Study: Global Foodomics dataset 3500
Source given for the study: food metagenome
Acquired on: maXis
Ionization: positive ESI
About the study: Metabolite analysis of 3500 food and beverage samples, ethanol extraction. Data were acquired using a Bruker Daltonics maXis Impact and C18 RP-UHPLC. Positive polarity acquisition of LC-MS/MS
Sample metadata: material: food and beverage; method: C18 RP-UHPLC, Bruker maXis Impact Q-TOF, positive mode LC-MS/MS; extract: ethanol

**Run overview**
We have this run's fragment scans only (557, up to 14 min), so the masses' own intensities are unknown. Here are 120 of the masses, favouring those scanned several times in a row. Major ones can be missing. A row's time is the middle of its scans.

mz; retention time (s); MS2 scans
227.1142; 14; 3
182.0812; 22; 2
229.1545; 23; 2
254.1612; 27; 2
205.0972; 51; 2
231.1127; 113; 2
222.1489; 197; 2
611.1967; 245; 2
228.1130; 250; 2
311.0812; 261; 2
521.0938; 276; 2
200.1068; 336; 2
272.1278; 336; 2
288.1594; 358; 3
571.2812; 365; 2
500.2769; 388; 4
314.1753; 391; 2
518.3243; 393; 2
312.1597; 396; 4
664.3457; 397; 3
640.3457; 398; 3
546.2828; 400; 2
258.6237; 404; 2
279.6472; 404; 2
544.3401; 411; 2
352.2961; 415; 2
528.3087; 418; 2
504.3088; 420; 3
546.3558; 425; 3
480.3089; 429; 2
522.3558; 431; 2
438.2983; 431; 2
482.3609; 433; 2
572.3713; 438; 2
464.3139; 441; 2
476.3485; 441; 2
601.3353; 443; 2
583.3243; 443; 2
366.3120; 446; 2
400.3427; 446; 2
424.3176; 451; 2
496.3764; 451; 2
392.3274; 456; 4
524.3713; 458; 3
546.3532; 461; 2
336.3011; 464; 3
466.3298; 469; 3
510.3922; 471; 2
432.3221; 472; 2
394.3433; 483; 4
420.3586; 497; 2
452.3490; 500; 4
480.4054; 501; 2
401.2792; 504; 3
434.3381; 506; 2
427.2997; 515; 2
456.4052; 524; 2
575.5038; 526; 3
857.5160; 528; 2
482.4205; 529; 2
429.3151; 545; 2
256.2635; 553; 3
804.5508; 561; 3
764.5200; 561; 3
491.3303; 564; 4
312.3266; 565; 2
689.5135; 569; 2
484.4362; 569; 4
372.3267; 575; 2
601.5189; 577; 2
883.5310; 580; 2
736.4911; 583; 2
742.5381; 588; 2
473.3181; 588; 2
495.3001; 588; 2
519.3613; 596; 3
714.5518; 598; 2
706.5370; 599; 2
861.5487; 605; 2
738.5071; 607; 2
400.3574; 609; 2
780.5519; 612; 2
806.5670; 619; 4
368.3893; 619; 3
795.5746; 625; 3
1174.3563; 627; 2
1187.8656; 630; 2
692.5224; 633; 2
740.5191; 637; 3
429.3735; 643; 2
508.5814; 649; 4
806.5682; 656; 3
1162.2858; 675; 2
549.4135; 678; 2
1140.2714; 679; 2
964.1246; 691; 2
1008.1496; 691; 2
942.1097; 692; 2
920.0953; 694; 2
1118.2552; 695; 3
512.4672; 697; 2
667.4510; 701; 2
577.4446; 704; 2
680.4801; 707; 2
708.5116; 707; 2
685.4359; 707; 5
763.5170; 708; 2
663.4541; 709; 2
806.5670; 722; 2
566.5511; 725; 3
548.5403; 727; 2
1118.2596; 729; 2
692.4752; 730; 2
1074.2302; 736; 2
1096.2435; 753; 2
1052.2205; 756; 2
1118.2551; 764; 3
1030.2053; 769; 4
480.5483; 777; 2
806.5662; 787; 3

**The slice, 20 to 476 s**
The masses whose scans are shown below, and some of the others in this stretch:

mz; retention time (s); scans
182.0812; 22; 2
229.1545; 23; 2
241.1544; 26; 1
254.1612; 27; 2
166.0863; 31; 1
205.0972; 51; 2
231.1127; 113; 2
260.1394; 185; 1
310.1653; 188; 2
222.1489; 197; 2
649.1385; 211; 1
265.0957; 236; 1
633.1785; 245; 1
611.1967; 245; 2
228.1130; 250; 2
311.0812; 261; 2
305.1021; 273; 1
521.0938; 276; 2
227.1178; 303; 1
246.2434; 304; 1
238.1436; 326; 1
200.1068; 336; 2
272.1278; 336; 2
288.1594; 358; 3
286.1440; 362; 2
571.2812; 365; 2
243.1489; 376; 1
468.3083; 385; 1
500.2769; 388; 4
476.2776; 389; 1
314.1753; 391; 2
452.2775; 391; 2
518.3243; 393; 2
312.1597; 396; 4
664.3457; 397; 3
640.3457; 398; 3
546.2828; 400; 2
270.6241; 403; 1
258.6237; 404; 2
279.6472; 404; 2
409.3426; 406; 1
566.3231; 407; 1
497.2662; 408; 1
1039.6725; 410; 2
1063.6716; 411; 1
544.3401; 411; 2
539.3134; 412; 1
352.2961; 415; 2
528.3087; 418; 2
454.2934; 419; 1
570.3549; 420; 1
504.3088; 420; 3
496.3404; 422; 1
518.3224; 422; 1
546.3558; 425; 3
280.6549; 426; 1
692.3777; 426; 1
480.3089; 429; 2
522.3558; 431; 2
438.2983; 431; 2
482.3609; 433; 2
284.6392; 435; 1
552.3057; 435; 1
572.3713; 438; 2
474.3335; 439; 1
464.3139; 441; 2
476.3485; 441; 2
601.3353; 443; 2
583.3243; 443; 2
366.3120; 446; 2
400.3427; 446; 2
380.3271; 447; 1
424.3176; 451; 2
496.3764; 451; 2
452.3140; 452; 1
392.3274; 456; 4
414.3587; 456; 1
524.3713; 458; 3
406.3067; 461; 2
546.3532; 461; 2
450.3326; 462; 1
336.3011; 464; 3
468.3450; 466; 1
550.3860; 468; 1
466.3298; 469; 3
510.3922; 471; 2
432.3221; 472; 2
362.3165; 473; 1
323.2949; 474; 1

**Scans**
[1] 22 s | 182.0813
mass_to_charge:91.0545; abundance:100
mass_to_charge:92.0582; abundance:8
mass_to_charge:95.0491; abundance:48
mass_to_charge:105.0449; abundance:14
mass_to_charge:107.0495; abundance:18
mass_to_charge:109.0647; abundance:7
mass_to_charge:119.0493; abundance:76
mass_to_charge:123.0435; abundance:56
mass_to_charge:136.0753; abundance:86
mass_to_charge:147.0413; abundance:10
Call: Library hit: Tyrosine; C9H11NO3; [M+H]+; NC(Cc1ccc(O)cc1)C(=O)O.
Peaks: 91.0545 C7H7+ benzyl/tropylium; 95.0491 C6H7O+ (*c1ccc(O)cc1); 107.0495 C7H7O+ hydroxybenzyl; 109.0647 C7H9O+ (*Cc1ccc(O)cc1); 119.0493 C8H7O+; 123.0435 C7H7O2+; 136.0753 C8H10NO+ tyrosine immonium

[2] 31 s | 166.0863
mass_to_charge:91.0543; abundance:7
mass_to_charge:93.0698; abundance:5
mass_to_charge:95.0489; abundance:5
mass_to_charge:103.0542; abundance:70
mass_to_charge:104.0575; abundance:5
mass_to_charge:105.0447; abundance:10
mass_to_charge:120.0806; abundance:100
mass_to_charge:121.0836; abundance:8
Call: [M+H]+ of Phenylalanine (C9H11NO2); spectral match. NC(Cc1ccccc1)C(=O)O. (Organic acids and derivatives > Carboxylic acids and derivatives).
Peaks: 91.0543 C7H7+ benzyl/tropylium; 93.0698 C7H9+ (*Cc1ccccc1); 95.0489 C6H7O+; 103.0542 C8H7+; 120.0806 C8H10N+ phenylalanine immonium

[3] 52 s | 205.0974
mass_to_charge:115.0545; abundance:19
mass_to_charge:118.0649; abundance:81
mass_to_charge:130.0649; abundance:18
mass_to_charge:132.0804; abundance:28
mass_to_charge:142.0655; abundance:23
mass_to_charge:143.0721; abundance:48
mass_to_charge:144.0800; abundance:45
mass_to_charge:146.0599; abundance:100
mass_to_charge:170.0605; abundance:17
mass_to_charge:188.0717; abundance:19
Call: Putatively Tryptophan (C11H12N2O2, [M+H]+): c1ccc2c(CC(N)C(=O)O)c[nH]c2c1. (Indoles and derivatives).
Peaks: 115.0545 C9H7+; 118.0649 C8H8N+ (*c1c[nH]c2ccccc12); 130.0649 C9H8N+ indolylmethyl (quinolinium); 132.0804 C9H10N+ (*Cc1c[nH]c2ccccc12); 142.0655 C10H8N+; 143.0721 C10H9N+•; 144.0800 C10H10N+; 146.0599 C9H8NO+; 170.0605 C11H8NO+

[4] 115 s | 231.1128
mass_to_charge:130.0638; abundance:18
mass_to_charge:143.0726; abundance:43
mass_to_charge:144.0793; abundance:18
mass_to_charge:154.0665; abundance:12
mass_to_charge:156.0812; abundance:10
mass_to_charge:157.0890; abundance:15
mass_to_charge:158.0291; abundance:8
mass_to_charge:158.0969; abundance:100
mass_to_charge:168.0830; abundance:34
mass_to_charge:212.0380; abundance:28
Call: Level 2: Tetrahydroharman-3-carboxylic acid | C13H14N2O2 | [M+H]+ | c1ccc2[nH]c3c(c2c1)CC(C(=O)O)NC3C. Class: Alkaloids and derivatives / Harmala alkaloids.
Peaks: 143.0726 C10H9N+•; 156.0812 C11H10N+; 157.0890 C11H11N+•; 158.0969 C11H12N+

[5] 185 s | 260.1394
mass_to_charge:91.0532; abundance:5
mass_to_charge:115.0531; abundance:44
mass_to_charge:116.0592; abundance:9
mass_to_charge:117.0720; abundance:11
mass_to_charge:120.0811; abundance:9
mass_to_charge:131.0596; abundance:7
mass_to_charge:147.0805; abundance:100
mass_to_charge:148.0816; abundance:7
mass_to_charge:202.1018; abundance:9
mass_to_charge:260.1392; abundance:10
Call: Ion formula probably C14H18N3O2+. Another ion of the same compound would help confirm this.
Peaks: 91.0532 C7H7+; 120.0811 C8H10N+; 131.0596 C8H7N2+; 147.0805 C10H11O+; 260.1392 precursor

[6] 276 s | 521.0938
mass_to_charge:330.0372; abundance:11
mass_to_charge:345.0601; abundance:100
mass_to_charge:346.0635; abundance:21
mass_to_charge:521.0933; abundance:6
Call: Tentatively COc1c(-c2ccc(OC3OC(C(=O)O)C(O)C(O)C3O)c(O)c2)oc2cc3c(c(O)c2c1=O)OCO3 or a related isomer (C23H20O14, [M+H]+).
Possible structures for C23H20O14 [M+H]+ (probability): COc1c(-c2ccc(OC3OC(C(=O)O)C(O)C(O)C3O)c(O)c2)oc2cc3c(c(O)c2c1=O)OCO3, p=24%; something else, p=76%
Peaks: 330.0372 C16H10O8+•; 345.0601 C17H13O8+; 521.0933 precursor

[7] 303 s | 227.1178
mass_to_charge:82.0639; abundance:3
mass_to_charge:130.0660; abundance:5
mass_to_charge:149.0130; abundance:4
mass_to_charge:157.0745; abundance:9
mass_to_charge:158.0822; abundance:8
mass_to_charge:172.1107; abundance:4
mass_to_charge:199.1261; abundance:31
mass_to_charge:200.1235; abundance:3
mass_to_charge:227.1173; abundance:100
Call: Ion formula probably C14H15N2O+. Another ion of the same compound would help confirm this.

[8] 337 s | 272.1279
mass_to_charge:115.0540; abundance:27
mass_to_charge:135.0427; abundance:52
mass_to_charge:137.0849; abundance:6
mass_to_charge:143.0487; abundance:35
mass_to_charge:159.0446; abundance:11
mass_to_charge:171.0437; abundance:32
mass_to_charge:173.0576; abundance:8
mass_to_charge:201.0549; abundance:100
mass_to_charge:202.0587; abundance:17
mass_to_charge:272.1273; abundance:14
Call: Level 2: Piperyline | C16H17NO3 | [M+H]+ | O=C(C=CC=Cc1ccc2c(c1)OCO2)N1CCCC1. Class: Benzodioxoles.
Peaks: 115.0540 C9H7+; 143.0487 C10H7O+; 159.0446 C10H7O2+; 171.0437 C11H7O2+; 201.0549 C12H9O3+ (*C(=O)C=CC=Cc1ccc2c(c1)OCO2); 272.1273 precursor

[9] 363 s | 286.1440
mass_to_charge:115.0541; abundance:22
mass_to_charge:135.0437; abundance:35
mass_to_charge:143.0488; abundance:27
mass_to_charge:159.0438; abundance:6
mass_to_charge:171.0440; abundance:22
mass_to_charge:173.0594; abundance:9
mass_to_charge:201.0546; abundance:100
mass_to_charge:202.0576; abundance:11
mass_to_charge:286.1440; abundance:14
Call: Neutral formula C17H19NO3 ([M+H]+); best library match Piperine, SMILES C(=CC=CC(=O)N1CCCCC1)c1ccc2c(c1)OCO2. Class: Alkaloids and derivatives.
Peaks: 115.0541 C9H7+; 135.0437 C8H7O2+; 143.0488 C10H7O+; 159.0438 C10H7O2+; 171.0440 C11H7O2+; 173.0594 C11H9O2+ (*C=CC=Cc1ccc2c(c1)OCO2); 201.0546 C12H9O3+ (*C(=O)C=CC=Cc1ccc2c(c1)OCO2); 286.1440 precursor

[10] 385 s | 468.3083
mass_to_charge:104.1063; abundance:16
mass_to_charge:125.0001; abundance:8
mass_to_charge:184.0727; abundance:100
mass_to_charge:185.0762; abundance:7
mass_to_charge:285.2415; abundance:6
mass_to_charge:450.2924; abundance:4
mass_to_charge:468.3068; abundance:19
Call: Fragments are those of a lysophosphatidylcholine. Mass fits LPC 14:0, C22H46NO7P, as [M+H]+.
Peaks: 104.1063 C5H14NO+; 125.0001 C2H6O4P+; 184.0727 C5H15NO4P+; 285.2415 C17H33O3+; 468.3068 precursor

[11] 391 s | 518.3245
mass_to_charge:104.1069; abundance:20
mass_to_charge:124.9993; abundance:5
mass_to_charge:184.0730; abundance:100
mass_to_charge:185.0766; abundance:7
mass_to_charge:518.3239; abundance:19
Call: LPC 18:3, C26H48NO7P, [M+H]+; lysophosphatidylcholine by its class-specific fragments.
Peaks: 104.1069 C5H14NO+; 124.9993 C2H6O4P+; 184.0730 C5H15NO4P+; 518.3239 precursor

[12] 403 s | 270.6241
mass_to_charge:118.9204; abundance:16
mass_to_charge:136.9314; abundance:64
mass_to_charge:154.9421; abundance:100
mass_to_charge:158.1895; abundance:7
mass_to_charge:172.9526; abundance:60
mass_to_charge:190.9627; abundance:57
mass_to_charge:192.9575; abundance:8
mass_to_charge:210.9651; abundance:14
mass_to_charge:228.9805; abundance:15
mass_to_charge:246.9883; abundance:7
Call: Reads as inorganic or metal-containing ion.

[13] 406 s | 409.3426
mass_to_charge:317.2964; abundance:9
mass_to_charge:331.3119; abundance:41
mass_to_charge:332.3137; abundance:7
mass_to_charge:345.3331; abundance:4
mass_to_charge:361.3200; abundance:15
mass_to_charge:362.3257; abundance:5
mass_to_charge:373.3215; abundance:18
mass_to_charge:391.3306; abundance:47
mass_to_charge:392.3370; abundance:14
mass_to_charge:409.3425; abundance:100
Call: Ion formula probably C24H45N2O3+.
Peaks: 331.3119 C22H39N2+; 361.3200 C23H41N2O+; 373.3215 C24H41N2O+; 391.3306 C24H43N2O2+; 409.3425 precursor

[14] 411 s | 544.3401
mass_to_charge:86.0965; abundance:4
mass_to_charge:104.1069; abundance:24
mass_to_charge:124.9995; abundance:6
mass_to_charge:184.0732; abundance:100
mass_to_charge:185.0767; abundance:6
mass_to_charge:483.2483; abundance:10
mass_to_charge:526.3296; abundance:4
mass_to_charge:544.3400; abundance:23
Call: Fragments are those of a lysophosphatidylcholine. Mass fits LPC 20:4, C28H50NO7P, as [M+H]+.
Peaks: 86.0965 C5H12N+; 104.1069 C5H14NO+; 124.9995 C2H6O4P+; 184.0732 C5H15NO4P+; 526.3296 C28H49NO6P+; 544.3400 precursor

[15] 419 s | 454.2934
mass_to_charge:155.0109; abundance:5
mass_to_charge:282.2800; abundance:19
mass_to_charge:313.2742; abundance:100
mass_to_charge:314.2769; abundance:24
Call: [M+H]+ of LPE 16:0, C21H44NO7P (rule-based lipid annotation).
Peaks: 155.0109 C3H8O5P+; 282.2800 C18H36NO+; 313.2742 C19H37O3+

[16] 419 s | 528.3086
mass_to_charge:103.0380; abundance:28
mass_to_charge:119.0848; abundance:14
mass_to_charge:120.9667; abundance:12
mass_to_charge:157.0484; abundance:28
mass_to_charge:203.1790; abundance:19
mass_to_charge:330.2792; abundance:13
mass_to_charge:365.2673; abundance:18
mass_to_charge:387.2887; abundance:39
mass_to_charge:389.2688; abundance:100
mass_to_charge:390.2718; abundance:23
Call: [M+H]+ of LPE 22:5, C27H46NO7P (rule-based lipid annotation).
Peaks: 103.0380 C4H7O3+; 119.0848 C9H11+; 157.0484 C7H9O4+; 203.1790 C15H23+; 330.2792 C22H36NO+; 365.2673 C22H37O4+; 387.2887 C25H39O3+; 389.2688 C24H37O4+

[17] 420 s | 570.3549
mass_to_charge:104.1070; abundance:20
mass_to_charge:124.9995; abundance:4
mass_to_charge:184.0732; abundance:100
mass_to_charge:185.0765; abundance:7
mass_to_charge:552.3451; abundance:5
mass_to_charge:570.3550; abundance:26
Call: Fragments are those of a lysophosphatidylcholine. Mass fits LPC 22:5, C30H52NO7P, as [M+H]+. The chain is known only by its carbons and double bonds.
Peaks: 104.1070 C5H14NO+; 124.9995 C2H6O4P+; 184.0732 C5H15NO4P+; 552.3451 C30H51NO6P+; 570.3550 precursor

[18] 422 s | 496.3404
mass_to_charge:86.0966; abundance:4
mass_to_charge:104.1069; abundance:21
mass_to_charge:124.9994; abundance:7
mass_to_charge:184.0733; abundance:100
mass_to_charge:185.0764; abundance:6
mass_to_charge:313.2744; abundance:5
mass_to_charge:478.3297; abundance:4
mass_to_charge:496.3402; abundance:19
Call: [M+H]+ of LPC 16:0, C24H50NO7P (rule-based lipid annotation).
Peaks: 86.0966 C5H12N+; 104.1069 C5H14NO+; 124.9994 C2H6O4P+; 184.0733 C5H15NO4P+; 313.2744 C19H37O3+; 478.3297 C24H49NO6P+; 496.3402 precursor

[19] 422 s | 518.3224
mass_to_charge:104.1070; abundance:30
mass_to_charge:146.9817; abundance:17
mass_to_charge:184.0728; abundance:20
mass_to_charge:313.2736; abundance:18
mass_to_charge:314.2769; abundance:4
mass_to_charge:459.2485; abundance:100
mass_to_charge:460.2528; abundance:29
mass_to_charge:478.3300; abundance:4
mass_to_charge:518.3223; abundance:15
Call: Appears at about the same time as scan 18, and together they fit one molecule, C24H50NO7P, as [M+H]+ there and [M+Na]+ here. C24H50NO7P, [M+Na]+: LPC 16:0 or an isomer (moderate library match).
Peaks: 104.1070 C5H14NO+; 146.9817 C2H5NaO4P+; 313.2736 C19H37O3+; 459.2485 C21H41NaO7P+; 518.3223 precursor

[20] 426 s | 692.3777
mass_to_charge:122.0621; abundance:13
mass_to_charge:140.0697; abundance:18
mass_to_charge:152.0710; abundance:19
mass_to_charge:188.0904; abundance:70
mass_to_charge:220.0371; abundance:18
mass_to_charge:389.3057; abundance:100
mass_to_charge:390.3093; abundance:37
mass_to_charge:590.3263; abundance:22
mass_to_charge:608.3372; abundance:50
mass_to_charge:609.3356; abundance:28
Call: Fragments with one fitting formula: 152.0710 C8H10NO2+.

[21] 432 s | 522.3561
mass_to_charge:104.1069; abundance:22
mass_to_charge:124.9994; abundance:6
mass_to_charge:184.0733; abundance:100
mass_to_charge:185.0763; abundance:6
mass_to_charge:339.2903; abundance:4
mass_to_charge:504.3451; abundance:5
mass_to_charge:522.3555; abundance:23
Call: Lipid: LPC 18:1 (C26H52NO7P, [M+H]+).
Peaks: 104.1069 C5H14NO+; 124.9994 C2H6O4P+; 184.0733 C5H15NO4P+; 339.2903 C21H39O3+; 504.3451 C26H51NO6P+; 522.3555 precursor

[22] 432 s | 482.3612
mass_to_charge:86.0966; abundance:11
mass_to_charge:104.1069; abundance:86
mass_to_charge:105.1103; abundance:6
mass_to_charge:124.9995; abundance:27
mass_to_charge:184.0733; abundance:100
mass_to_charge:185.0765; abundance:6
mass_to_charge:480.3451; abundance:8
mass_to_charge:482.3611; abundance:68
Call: C24H52NO6P, seen as [M+H]+: LPC O-16:0. The spectrum gives chain length, not branching or attachment site.
Peaks: 86.0966 C5H12N+; 104.1069 C5H14NO+; 124.9995 C2H6O4P+; 184.0733 C5H15NO4P+; 482.3611 precursor

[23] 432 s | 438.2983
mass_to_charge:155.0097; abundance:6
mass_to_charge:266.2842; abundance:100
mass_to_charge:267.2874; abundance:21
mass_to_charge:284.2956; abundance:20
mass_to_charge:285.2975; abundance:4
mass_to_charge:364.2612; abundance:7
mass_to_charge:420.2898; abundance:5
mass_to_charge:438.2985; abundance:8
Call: [M+H]+ of LPE O-16:1, C21H44NO6P; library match, given at the level the spectrum supports. The chain is known only by its carbons and double bonds.
Peaks: 155.0097 C3H8O5P+; 266.2842 C18H36N+; 284.2956 C18H38NO+; 364.2612 C18H39NO4P+; 438.2985 precursor

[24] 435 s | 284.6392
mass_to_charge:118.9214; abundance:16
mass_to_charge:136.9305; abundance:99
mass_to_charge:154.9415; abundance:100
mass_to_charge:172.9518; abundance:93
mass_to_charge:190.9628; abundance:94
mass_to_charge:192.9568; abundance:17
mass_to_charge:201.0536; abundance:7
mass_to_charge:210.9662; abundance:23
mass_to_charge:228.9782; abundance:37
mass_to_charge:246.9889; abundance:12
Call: Reads as inorganic or metal-containing ion.

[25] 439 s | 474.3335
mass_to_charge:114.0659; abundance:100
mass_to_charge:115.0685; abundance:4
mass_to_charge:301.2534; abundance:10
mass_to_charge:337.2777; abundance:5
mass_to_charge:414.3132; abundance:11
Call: Ion formula probably C27H44N3O4+.
Peaks: 114.0659 C4H8N3O+; 301.2534 C21H33O+

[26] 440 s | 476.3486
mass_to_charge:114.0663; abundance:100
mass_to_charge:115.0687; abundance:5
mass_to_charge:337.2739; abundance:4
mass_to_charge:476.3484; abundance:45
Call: Ranked ion formulas (unconfirmed): C27H46N3O4+ 0.68. Top candidate: [M+H]+ of C27H45N3O4. Under C27H46N3O4+: assigned ions: 337.2739 C21H37O3+, 114.0663 C4H8N3O+.

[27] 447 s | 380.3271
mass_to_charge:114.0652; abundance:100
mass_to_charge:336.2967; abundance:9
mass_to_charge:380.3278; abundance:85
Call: Likely formula C22H41N3O2 ([M+H]+, ion C22H42N3O2+). This scan alone may not settle the call.
Peaks: 114.0652 C4H8N3O+; 380.3278 precursor

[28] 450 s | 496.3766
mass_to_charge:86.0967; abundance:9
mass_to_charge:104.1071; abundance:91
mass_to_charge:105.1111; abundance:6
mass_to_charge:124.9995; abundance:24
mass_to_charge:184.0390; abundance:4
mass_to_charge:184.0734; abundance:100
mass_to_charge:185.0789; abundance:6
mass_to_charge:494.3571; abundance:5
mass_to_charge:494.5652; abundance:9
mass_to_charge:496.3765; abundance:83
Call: Likely the lipid LPC O-17:0 (C25H54NO6P, [M+H]+).
Peaks: 86.0967 C5H12N+; 104.1071 C5H14NO+; 124.9995 C2H6O4P+; 184.0734 C5H15NO4P+; 496.3765 precursor

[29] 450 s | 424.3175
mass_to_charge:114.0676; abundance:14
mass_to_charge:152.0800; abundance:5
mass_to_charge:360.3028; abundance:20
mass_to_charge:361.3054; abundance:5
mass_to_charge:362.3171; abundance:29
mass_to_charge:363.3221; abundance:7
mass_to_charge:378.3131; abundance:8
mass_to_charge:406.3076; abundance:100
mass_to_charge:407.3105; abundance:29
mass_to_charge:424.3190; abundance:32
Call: Likely formula C23H41N3O4 ([M+H]+, ion C23H42N3O4+).
Peaks: 362.3171 C22H40N3O+; 406.3076 C23H40N3O3+; 424.3190 precursor

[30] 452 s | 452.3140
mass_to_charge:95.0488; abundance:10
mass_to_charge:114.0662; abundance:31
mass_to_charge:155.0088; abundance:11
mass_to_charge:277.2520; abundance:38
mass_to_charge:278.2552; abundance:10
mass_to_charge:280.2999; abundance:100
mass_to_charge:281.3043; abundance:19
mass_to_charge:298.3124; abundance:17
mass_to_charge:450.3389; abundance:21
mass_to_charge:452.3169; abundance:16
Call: Ion formula probably C22H47NO6P+.
Peaks: 95.0488 C6H7O+; 277.2520 C19H33O+; 280.2999 C19H38N+; 452.3169 precursor

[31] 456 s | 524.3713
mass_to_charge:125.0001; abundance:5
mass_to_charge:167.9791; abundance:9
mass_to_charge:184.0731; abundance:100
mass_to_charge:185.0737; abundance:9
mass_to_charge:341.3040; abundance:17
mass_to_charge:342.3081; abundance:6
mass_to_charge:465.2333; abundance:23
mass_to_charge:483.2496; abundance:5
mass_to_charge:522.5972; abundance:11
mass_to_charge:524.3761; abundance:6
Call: lysophosphatidylcholine; LPC 18:0; C26H54NO7P; [M+H]+.
Peaks: 125.0001 C2H6O4P+; 184.0731 C5H15NO4P+; 341.3040 C21H41O3+; 524.3761 precursor

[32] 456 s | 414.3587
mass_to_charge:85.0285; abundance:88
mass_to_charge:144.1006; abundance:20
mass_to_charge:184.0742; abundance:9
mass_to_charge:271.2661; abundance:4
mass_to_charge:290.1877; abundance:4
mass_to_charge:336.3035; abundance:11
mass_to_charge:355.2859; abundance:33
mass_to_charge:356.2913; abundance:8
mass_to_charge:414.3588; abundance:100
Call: CAR 17:0, C24H47NO4, [M+H]+; acylcarnitine by its class-specific fragments. The spectrum gives chain length, not branching or attachment site.
Peaks: 85.0285 C4H5O2+; 414.3588 precursor

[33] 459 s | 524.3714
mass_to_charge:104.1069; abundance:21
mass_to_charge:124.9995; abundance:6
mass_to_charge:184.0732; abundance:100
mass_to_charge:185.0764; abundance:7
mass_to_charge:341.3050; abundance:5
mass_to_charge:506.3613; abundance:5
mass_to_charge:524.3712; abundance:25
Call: Lipid: LPC 18:0 (C26H54NO7P, [M+H]+).
Peaks: 104.1069 C5H14NO+; 124.9995 C2H6O4P+; 184.0732 C5H15NO4P+; 341.3050 C21H41O3+; 506.3613 C26H53NO6P+; 524.3712 precursor

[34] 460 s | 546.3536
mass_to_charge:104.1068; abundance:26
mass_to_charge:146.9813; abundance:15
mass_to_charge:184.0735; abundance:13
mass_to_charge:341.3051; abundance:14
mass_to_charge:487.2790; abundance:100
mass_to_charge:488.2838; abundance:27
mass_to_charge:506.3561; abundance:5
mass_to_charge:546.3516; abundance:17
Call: Comes out with scan 31, and the two masses fit one molecule, C26H54NO7P, as [M+H]+ there and [M+Na]+ here. Tentative: LPC 18:0 (C26H54NO7P, [M+Na]+). (lysophosphatidylcholine).
Peaks: 104.1068 C5H14NO+; 146.9813 C2H5NaO4P+; 341.3051 C21H41O3+; 487.2790 C23H45NaO7P+; 546.3516 precursor

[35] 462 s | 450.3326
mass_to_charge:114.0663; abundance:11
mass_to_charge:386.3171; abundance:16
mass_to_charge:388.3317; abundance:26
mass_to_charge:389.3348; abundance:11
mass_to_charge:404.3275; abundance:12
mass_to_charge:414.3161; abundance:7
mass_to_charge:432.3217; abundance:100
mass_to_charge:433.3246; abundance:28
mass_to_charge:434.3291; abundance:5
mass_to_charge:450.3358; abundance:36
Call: Likely formula C25H43N3O4 ([M+H]+, ion C25H44N3O4+).
Peaks: 114.0663 C4H8N3O+; 386.3171 C24H40N3O+; 388.3317 C24H42N3O+; 404.3275 C24H42N3O2+; 432.3217 C25H42N3O3+; 450.3358 precursor

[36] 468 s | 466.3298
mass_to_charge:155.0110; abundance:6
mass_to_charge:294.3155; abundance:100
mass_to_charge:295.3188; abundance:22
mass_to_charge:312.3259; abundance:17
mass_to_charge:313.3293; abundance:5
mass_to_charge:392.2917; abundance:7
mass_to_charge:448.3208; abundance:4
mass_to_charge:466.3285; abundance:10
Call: Likely formula C23H48NO6P ([M+H]+, ion C23H49NO6P+). Likely class: Glycerophospholipids.
Possible structures for C23H48NO6P [M+H]+ (probability): CCCCCCCCC=CCCCCCCCCNCCOP(=O)(O)OCC(O)CO (in silico), p=9%; something else, p=91%
Peaks: 155.0110 C3H8O5P+; 294.3155 C20H40N+; 312.3259 C20H42NO+; 392.2917 C20H43NO4P+; 466.3285 precursor

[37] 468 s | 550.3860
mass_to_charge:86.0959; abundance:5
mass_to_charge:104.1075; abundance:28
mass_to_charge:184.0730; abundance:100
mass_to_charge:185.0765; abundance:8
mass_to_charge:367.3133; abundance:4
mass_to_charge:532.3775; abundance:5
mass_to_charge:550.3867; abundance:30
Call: Fragments are those of a lysophosphatidylcholine. Mass fits LPC 20:1, C28H56NO7P, as [M+H]+. The chain is known only by its carbons and double bonds.
Peaks: 86.0959 C5H12N+; 104.1075 C5H14NO+; 184.0730 C5H15NO4P+; 532.3775 C28H55NO6P+; 550.3867 precursor

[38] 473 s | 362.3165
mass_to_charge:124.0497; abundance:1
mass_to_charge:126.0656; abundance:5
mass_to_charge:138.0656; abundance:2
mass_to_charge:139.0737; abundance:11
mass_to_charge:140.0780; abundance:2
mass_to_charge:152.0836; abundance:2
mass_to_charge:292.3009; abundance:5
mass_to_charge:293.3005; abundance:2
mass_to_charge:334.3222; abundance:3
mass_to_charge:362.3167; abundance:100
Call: Ranked ion formulas (unconfirmed): C22H40N3O+ 0.86. Top candidate: [M+H]+ of C22H39N3O. Under C22H40N3O+: assigned ions: 334.3222 C21H40N3+, 292.3009 C20H38N+, 138.0656 C6H8N3O+, 126.0656 C5H8N3O+, 124.0497 C5H6N3O+. Neutral losses: CO to 334.3222.

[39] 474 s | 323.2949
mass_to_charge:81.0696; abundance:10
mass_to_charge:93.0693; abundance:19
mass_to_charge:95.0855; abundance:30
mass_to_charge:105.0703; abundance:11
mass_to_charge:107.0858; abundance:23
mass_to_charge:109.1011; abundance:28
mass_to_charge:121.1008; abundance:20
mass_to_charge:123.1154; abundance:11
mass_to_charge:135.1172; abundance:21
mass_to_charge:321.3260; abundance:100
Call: Composition C21H39O2+; not identified further.
Peaks: 81.0696 C6H9+; 93.0693 C7H9+; 95.0855 C7H11+; 105.0703 C8H9+; 107.0858 C8H11+; 109.1011 C8H13+; 121.1008 C9H13+; 135.1172 C10H15+

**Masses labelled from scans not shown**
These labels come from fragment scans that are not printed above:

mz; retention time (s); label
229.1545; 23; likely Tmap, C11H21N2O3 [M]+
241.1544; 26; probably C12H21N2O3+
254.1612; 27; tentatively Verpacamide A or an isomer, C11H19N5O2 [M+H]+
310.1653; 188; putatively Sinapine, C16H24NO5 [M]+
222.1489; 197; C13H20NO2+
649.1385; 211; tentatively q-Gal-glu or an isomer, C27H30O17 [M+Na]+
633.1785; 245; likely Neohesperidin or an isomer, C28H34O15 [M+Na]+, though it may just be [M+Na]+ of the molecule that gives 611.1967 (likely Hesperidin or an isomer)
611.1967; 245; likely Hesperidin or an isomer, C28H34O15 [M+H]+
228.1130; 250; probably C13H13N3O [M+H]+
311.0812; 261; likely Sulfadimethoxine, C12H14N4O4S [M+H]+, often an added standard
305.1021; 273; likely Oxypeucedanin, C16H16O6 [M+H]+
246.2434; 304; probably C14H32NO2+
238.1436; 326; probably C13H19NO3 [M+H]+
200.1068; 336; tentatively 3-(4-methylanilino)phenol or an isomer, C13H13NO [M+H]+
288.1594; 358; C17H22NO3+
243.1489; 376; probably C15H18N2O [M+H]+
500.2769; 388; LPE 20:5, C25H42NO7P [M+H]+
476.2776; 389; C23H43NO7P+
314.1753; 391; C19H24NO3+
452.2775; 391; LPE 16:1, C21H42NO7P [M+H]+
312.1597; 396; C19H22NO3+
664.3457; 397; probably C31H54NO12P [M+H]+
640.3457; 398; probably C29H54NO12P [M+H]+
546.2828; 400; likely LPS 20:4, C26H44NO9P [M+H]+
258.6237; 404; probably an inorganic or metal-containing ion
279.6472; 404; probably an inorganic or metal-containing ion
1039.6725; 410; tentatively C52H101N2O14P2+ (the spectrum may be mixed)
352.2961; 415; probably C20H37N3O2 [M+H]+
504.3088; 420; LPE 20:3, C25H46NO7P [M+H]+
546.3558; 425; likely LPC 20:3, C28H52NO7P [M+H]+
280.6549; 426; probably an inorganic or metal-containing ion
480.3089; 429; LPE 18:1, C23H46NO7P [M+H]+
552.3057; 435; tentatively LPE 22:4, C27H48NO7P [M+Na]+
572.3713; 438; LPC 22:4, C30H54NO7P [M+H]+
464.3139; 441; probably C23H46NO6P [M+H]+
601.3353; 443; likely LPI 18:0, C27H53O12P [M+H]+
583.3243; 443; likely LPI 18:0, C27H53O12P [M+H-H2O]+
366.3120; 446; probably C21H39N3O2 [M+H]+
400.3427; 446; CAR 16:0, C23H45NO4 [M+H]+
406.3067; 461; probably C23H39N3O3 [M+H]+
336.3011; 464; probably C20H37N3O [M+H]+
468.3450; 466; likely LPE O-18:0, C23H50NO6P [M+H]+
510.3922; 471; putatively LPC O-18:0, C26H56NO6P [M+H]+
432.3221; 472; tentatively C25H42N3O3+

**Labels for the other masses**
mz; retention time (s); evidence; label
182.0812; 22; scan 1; putatively Tyrosine, C9H11NO3 [M+H]+
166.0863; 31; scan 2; putatively Phenylalanine, C9H11NO2 [M+H]+
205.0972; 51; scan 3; putatively Tryptophan, C11H12N2O2 [M+H]+
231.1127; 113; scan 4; putatively Tetrahydroharman-3-carboxylic acid, C13H14N2O2 [M+H]+
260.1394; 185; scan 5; tentatively C14H18N3O2+
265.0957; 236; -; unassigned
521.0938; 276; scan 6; tentatively COc1c(-c2ccc(OC3OC(C(=O)O)C(O)C(O)C3O)c(O)c2)oc2cc3c(c(O)c2c1=O)OCO3 or an isomer, C23H20O14 [M+H]+
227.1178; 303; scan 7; tentatively C14H15N2O+
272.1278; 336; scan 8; putatively Piperyline, C16H17NO3 [M+H]+
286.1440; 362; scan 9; putatively Piperine, C17H19NO3 [M+H]+
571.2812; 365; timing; probably [2M+H]+ of the molecule that gives 286.1440 (putatively Piperine)
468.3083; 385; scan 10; LPC 14:0, C22H46NO7P [M+H]+
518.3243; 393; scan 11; LPC 18:3, C26H48NO7P [M+H]+
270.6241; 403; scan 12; probably an inorganic or metal-containing ion
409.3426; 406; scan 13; tentatively C24H45N2O3+
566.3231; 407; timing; probably [M+Na]+ of the molecule that gives 544.3401 (LPC 20:4)
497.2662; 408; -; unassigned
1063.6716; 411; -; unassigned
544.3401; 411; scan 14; LPC 20:4, C28H50NO7P [M+H]+
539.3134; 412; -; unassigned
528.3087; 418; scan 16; LPE 22:5, C27H46NO7P [M+H]+
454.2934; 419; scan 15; LPE 16:0, C21H44NO7P [M+H]+
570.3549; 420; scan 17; LPC 22:5, C30H52NO7P [M+H]+
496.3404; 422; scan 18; LPC 16:0, C24H50NO7P [M+H]+
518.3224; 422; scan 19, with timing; probably [M+Na]+ of the molecule that gives 496.3404 (LPC 16:0)
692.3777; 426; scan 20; unassigned
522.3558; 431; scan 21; LPC 18:1, C26H52NO7P [M+H]+
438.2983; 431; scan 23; putatively LPE O-16:1, C21H44NO6P [M+H]+
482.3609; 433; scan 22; putatively LPC O-16:0, C24H52NO6P [M+H]+
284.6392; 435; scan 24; probably an inorganic or metal-containing ion
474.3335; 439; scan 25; tentatively C27H44N3O4+
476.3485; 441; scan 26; unassigned
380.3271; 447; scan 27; probably C22H41N3O2 [M+H]+
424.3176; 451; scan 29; probably C23H41N3O4 [M+H]+
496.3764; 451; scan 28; likely LPC O-17:0, C25H54NO6P [M+H]+
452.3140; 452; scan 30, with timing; tentatively C22H47NO6P+, though it may just be [M+K]+ of the molecule that gives 414.3587 (CAR 17:0)
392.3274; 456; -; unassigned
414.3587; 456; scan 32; CAR 17:0, C24H47NO4 [M+H]+
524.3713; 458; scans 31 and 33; LPC 18:0, C26H54NO7P [M+H]+
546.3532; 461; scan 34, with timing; probably [M+Na]+ of the molecule that gives 524.3713 (LPC 18:0)
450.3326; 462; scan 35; probably C25H43N3O4 [M+H]+
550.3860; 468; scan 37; LPC 20:1, C28H56NO7P [M+H]+
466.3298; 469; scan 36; probably C23H48NO6P [M+H]+
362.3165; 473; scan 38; unassigned
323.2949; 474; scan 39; C21H39O2+

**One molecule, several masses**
- At 362 s, 2 masses probably come from one molecule, putatively Piperine (C17H19NO3): 286.1440 [M+H]+ and 571.2812 [2M+H]+.
- At 411 s, 2 masses probably come from one molecule, LPC 20:4 (C28H50NO7P): 544.3401 [M+H]+ and 566.3231 [M+Na]+.
- At 422 s, 2 masses probably come from one molecule, LPC 16:0 (C24H50NO7P): 496.3404 [M+H]+ and 518.3224 [M+Na]+.
- At 458 s, 2 masses probably come from one molecule, LPC 18:0 (C26H54NO7P): 524.3713 [M+H]+ and 546.3532 [M+Na]+.